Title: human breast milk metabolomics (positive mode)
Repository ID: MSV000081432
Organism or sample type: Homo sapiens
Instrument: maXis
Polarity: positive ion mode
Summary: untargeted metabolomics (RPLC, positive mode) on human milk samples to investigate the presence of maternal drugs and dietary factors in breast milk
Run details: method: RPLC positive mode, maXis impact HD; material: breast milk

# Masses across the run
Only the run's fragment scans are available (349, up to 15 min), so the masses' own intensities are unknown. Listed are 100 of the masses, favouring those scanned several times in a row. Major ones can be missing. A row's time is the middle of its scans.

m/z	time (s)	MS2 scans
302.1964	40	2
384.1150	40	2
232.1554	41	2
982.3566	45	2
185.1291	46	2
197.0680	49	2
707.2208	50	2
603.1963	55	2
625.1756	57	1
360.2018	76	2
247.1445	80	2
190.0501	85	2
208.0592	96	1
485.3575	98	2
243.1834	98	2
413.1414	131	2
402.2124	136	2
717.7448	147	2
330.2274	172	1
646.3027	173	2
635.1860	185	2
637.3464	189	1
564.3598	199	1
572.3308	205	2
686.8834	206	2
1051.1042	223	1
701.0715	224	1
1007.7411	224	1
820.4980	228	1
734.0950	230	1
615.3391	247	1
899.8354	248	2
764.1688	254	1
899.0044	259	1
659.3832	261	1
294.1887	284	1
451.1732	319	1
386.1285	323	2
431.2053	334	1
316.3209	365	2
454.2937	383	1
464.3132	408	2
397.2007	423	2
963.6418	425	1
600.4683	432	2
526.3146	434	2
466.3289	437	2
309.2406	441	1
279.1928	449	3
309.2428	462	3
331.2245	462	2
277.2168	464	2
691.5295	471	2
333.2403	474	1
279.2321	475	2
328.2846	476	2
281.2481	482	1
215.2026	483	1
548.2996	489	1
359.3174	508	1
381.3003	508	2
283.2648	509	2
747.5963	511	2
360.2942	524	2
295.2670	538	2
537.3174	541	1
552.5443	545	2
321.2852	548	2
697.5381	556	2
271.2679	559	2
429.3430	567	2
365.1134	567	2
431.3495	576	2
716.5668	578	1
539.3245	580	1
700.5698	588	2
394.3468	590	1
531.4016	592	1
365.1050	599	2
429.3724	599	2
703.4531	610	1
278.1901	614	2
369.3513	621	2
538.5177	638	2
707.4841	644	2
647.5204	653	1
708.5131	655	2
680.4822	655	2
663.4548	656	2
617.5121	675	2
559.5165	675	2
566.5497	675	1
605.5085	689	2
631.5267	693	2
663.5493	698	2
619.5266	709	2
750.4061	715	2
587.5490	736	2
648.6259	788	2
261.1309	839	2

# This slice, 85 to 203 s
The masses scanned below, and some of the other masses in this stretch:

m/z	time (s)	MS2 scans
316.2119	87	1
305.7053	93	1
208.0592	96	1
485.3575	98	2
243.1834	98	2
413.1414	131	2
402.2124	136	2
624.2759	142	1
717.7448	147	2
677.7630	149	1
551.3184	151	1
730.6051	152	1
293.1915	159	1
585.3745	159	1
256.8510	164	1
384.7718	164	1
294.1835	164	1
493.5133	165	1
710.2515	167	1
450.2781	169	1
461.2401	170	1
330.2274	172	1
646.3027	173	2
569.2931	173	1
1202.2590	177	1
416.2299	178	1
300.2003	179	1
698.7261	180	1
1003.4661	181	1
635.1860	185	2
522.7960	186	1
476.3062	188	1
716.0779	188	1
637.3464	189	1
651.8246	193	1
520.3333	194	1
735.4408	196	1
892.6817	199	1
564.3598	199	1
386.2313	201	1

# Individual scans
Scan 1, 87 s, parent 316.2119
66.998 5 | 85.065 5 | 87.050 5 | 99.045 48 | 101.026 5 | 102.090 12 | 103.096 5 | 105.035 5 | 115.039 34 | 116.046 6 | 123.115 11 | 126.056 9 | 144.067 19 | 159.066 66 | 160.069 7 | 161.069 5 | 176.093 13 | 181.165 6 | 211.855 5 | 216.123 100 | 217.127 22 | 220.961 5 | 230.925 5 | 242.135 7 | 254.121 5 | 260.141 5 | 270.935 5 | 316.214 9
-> [M+H]+ of C16H29NO5; best candidate, uncertain: COC(=O)CCC(=O)OCCN1C(C)(C)CC(O)CC1(C)C. Confidence 0.68. Likely class: Fatty Acyls.
Annotated peaks: 316.214 precursor; 216.123 C10H18NO4+; 176.093 C7H14NO4+; 159.066 C7H11O4+; 144.067 C6H10NO3+; 126.056 C6H8NO2+; 115.039 C5H7O3+; 105.035 C7H5O+; 99.045 C5H7O2+; 85.065 C5H9O+
Structure candidates for C16H29NO5 [M+H]+, most likely first: COC(=O)CCC(=O)OCCN1C(C)(C)CC(O)CC1(C)C, p=68%; C=C(CC(=O)OC)OOCCN1C(C)(C)CC(O)CC1(C)C, p=3%; something else, p=29%

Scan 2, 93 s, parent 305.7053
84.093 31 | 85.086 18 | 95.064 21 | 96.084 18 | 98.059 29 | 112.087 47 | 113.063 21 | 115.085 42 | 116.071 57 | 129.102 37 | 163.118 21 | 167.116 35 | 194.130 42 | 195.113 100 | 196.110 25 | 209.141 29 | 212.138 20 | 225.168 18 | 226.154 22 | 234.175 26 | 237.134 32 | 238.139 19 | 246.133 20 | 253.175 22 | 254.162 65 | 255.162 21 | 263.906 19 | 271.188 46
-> No confident match or formula.

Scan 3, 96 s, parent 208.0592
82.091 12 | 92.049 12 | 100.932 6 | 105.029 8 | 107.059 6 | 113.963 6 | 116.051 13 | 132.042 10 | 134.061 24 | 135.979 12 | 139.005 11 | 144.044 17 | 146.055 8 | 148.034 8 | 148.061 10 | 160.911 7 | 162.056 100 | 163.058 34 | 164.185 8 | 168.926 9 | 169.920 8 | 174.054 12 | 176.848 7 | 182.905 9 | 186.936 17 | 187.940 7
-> Likely formula C10H9NO4 ([M+H]+, ion C10H10NO4+). Confidence 0.92. Likely class: Indoles and derivatives. This scan alone may not settle the call.
Annotated peaks: 162.056 C9H8NO2+; 144.044 C9H6NO+; 134.061 C8H8NO+; 116.051 C8H6N+; 92.049 C6H6N+
Structure candidates for C10H9NO4 [M+H]+, most likely first: 2-(7-hydroxy-2-oxo-1,3-dihydroindol-3-yl)acetic acid, O=C(O)CC1C(=O)Nc2c(O)cccc21, p=12%; 2-(6-hydroxy-2-oxo-1,3-dihydroindol-3-yl)acetic acid, O=C(O)CC1C(=O)Nc2cc(O)ccc21, p=4%; 2-(5-hydroxy-2-oxo-1,3-dihydroindol-3-yl)acetic acid, O=C(O)CC1C(=O)Nc2ccc(O)cc21 (in silico), p=3%; something else, p=81%

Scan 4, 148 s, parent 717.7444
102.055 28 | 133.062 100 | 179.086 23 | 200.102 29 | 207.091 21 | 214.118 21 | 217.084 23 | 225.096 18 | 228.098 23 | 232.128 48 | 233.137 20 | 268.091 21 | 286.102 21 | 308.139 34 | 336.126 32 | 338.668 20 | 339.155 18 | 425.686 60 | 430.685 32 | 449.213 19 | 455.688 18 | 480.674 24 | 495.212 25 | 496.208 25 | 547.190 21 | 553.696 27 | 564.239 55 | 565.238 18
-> Small ions: 102.055 C4H8NO2+.

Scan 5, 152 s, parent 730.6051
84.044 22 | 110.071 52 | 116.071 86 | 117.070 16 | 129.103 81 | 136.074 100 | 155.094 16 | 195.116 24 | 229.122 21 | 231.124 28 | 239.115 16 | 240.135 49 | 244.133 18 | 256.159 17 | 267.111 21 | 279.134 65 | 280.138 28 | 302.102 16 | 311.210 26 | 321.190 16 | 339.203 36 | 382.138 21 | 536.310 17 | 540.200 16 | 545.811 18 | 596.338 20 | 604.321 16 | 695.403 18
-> Small ions: 117.070 C9H9+, 116.071 C5H10NO2+.

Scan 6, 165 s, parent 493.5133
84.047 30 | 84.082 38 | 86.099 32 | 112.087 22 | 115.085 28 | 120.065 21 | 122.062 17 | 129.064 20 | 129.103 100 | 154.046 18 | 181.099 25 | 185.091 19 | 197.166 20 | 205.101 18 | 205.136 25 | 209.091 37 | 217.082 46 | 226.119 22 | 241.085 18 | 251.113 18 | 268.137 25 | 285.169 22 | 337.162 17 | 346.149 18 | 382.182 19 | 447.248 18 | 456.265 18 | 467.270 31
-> Small ions: 120.065 C4H10NO3+, 115.085 C5H11N2O+, 84.082 C5H10N+.

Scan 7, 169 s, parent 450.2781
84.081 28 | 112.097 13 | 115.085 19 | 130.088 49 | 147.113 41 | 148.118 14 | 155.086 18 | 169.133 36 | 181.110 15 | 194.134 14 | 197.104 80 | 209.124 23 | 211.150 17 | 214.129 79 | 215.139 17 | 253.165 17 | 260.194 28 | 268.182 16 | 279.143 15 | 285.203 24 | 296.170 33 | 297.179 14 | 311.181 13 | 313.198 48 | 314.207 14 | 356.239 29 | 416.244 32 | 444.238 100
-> Small ions: 130.088 C6H12NO2+, 115.085 C5H11N2O+, 84.081 C5H10N+.

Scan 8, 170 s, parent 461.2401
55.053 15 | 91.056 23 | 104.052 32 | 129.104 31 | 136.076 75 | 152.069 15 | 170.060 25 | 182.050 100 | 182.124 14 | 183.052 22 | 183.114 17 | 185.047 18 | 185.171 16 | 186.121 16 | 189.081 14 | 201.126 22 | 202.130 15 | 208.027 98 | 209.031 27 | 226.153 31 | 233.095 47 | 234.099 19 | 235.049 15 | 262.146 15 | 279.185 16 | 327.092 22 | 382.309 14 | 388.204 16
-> Small ions: 55.053 C4H7+.

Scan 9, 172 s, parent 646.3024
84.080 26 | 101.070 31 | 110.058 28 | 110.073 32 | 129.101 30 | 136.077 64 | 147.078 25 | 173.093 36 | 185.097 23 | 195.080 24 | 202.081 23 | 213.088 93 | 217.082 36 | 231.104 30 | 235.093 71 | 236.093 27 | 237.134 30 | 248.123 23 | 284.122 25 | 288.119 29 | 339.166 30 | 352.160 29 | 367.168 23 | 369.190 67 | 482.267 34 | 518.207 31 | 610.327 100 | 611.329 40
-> Losses from the precursor: HCl to 610.327. Small ions: 101.070 C4H9N2O+, 84.080 C5H10N+.

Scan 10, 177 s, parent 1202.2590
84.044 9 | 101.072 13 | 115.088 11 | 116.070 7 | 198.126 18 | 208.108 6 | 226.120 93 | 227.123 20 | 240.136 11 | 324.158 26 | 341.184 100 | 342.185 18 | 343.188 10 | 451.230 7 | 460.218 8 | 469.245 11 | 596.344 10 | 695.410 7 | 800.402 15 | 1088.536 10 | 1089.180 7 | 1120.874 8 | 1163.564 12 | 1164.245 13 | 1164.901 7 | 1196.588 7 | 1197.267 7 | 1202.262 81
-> Small ions: 116.070 C5H10NO2+, 115.088 C5H11N2O+, 101.072 C4H9N2O+.

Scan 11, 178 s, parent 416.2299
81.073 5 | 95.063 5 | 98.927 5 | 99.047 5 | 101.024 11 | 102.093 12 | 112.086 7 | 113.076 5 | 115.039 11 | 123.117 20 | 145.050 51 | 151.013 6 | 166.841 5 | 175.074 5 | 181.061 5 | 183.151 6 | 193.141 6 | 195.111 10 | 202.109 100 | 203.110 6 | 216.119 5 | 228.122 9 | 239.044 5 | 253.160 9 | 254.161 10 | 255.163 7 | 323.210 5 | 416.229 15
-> Likely formula C20H33NO8 ([M+H]+, ion C20H34NO8+). This scan alone may not settle the call. Confidence 0.86.
Annotated peaks: 416.229 precursor; 254.161 C10H24NO6+; 253.160 C18H21O+; 228.122 C11H18NO4+; 202.109 C9H16NO4+; 175.074 C11H11O2+; 145.050 C6H9O4+; 123.117 C9H15+; 115.039 C5H7O3+; 102.093 C5H12NO+; 101.024 C4H5O3+

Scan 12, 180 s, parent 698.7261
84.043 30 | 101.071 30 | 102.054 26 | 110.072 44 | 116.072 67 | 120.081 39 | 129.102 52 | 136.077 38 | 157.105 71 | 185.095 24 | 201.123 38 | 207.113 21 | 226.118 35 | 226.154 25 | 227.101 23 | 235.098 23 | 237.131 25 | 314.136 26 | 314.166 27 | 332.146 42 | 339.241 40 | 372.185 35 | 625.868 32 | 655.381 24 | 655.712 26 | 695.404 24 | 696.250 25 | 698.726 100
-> Small ions: 116.072 C5H10NO2+, 102.054 C4H8NO2+, 101.071 C4H9N2O+.

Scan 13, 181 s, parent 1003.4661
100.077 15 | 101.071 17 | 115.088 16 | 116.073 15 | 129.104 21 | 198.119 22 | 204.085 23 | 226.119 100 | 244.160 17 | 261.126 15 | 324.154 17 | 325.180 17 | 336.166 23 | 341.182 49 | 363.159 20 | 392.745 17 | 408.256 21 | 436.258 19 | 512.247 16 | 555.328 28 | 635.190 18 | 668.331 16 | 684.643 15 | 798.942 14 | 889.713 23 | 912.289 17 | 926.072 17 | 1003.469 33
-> Small ions: 115.088 C5H11N2O+, 101.071 C4H9N2O+.

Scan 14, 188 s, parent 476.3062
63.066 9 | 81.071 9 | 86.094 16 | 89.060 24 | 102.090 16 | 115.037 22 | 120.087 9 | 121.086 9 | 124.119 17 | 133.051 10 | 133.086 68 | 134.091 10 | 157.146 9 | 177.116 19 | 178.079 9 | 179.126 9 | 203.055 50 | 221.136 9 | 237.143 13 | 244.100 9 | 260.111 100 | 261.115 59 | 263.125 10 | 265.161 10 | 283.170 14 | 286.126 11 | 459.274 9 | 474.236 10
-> Tentative composition C20H46NO11+. Confidence 0.59.
Annotated peaks: 260.111 C11H18NO6+; 203.055 C8H11O6+; 133.086 C6H13O3+; 133.051 C5H9O4+; 121.086 C5H13O3+; 89.060 C4H9O2+; 81.071 C6H9+

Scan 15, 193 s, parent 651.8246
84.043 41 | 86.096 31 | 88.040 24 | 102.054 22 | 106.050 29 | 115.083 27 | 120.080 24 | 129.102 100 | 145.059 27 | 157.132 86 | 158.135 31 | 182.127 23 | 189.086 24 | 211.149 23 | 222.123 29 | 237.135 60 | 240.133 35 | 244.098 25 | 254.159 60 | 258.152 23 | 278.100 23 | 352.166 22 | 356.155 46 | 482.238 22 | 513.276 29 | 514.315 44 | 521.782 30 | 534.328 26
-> Small ions: 106.050 C3H8NO3+, 102.054 C4H8NO2+, 88.040 C3H6NO2+, 86.096 C5H12N+.

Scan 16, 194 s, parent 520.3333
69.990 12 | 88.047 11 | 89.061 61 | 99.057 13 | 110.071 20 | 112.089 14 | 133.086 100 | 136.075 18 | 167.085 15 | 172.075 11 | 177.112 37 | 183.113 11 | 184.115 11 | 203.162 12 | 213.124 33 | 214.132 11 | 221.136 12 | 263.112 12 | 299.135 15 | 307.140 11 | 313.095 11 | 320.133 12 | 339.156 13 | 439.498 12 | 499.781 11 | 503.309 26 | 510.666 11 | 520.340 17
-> Likely undecaethylene glycol, OCCOCCOCCOCCOCCOCCOCCOCCOCCOCCOCCO (C22H46O12, [M+NH4]+). Confidence 0.81. Likely class: Organooxygen compounds.
Annotated peaks: 520.340 precursor; 503.309 C22H47O12+; 263.112 C11H19O7+; 177.112 C8H17O4+ (*CCOCCOCCOCCO); 172.075 C11H10NO+; 167.085 C13H11+; 133.086 C6H13O3+ (*CCOCCOCCO); 89.061 C4H9O2+ (*CCOCCO)
Structure candidates for C22H46O12 [M+NH4]+, most likely first: undecaethylene glycol, OCCOCCOCCOCCOCCOCCOCCOCCOCCOCCOCCO, p=81%; something else, p=19%

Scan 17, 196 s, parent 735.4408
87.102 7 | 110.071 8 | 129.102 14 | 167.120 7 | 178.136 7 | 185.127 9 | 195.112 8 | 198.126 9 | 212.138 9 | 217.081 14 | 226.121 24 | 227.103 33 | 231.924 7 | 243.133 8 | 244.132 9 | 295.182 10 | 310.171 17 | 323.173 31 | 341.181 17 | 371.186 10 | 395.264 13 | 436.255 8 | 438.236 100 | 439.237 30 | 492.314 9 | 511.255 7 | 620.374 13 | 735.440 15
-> Small ions: 167.120 C9H15N2O+.

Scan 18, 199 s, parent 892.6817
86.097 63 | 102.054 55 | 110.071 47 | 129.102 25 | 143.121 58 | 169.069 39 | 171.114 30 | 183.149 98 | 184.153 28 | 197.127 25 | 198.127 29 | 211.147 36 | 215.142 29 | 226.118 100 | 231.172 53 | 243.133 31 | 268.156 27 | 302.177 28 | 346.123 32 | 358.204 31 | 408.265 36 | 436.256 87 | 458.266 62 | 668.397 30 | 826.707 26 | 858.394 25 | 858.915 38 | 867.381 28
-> Small ions: 102.054 C4H8NO2+, 86.097 C5H12N+.

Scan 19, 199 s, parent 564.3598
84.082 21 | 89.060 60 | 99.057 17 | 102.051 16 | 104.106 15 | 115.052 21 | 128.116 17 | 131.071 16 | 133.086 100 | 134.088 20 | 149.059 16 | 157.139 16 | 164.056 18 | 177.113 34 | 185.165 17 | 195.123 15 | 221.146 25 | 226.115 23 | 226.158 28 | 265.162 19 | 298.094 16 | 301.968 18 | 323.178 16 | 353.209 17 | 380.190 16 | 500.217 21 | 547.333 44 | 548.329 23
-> Tentative composition C24H54NO13+. Confidence 0.76. Likely class: Organooxygen compounds.
Annotated peaks: 548.329 C23H50NO13+; 547.333 C24H51O13+; 265.162 C19H21O+; 226.158 C16H20N+; 195.123 C8H19O5+; 177.113 C8H17O4+; 164.056 C5H10NO5+; 149.059 C9H9O2+; 133.086 C6H13O3+; 131.071 C6H11O3+; 89.060 C4H9O2+

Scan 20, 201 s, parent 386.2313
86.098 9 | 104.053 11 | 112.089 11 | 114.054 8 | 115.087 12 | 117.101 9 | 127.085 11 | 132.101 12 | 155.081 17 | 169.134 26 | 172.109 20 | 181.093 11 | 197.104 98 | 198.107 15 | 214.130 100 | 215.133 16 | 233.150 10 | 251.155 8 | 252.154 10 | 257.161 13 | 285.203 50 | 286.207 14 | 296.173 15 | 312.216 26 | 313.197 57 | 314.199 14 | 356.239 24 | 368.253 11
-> Small ions: 117.101 C5H13N2O+, 115.087 C5H11N2O+, 86.098 C5H12N+.

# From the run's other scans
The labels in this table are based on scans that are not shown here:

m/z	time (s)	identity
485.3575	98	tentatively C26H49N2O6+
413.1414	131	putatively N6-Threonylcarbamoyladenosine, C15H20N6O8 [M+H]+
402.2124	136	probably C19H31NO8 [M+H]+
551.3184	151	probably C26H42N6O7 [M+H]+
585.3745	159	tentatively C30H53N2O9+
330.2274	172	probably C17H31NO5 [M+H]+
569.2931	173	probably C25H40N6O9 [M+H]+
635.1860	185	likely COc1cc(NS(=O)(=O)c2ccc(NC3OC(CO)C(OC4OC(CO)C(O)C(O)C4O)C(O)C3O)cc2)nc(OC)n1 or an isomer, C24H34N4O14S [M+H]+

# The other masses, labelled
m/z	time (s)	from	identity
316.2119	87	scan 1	tentatively COC(=O)CCC(=O)OCCN1C(C)(C)CC(O)CC1(C)C, C16H29NO5 [M+H]+, usually a lab contaminant
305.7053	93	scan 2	unknown
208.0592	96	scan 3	probably C10H9NO4 [M+H]+
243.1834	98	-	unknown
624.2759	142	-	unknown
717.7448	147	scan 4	unknown
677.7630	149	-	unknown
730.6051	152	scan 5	unknown
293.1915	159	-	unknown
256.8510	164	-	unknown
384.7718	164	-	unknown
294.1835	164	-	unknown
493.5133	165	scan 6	unknown
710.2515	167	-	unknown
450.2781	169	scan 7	unknown
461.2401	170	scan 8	unknown
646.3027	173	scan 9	unknown
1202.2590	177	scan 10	unknown
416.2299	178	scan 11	probably C20H33NO8 [M+H]+
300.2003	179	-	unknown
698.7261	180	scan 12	unknown
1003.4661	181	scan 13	unknown
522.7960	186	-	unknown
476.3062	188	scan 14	tentatively C20H46NO11+
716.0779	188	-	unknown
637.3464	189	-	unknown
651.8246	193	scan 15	unknown
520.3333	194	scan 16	likely undecaethylene glycol, C22H46O12 [M+NH4]+, usually a lab contaminant
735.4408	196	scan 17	unknown
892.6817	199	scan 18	unknown
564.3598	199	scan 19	tentatively C24H54NO13+
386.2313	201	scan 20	unknown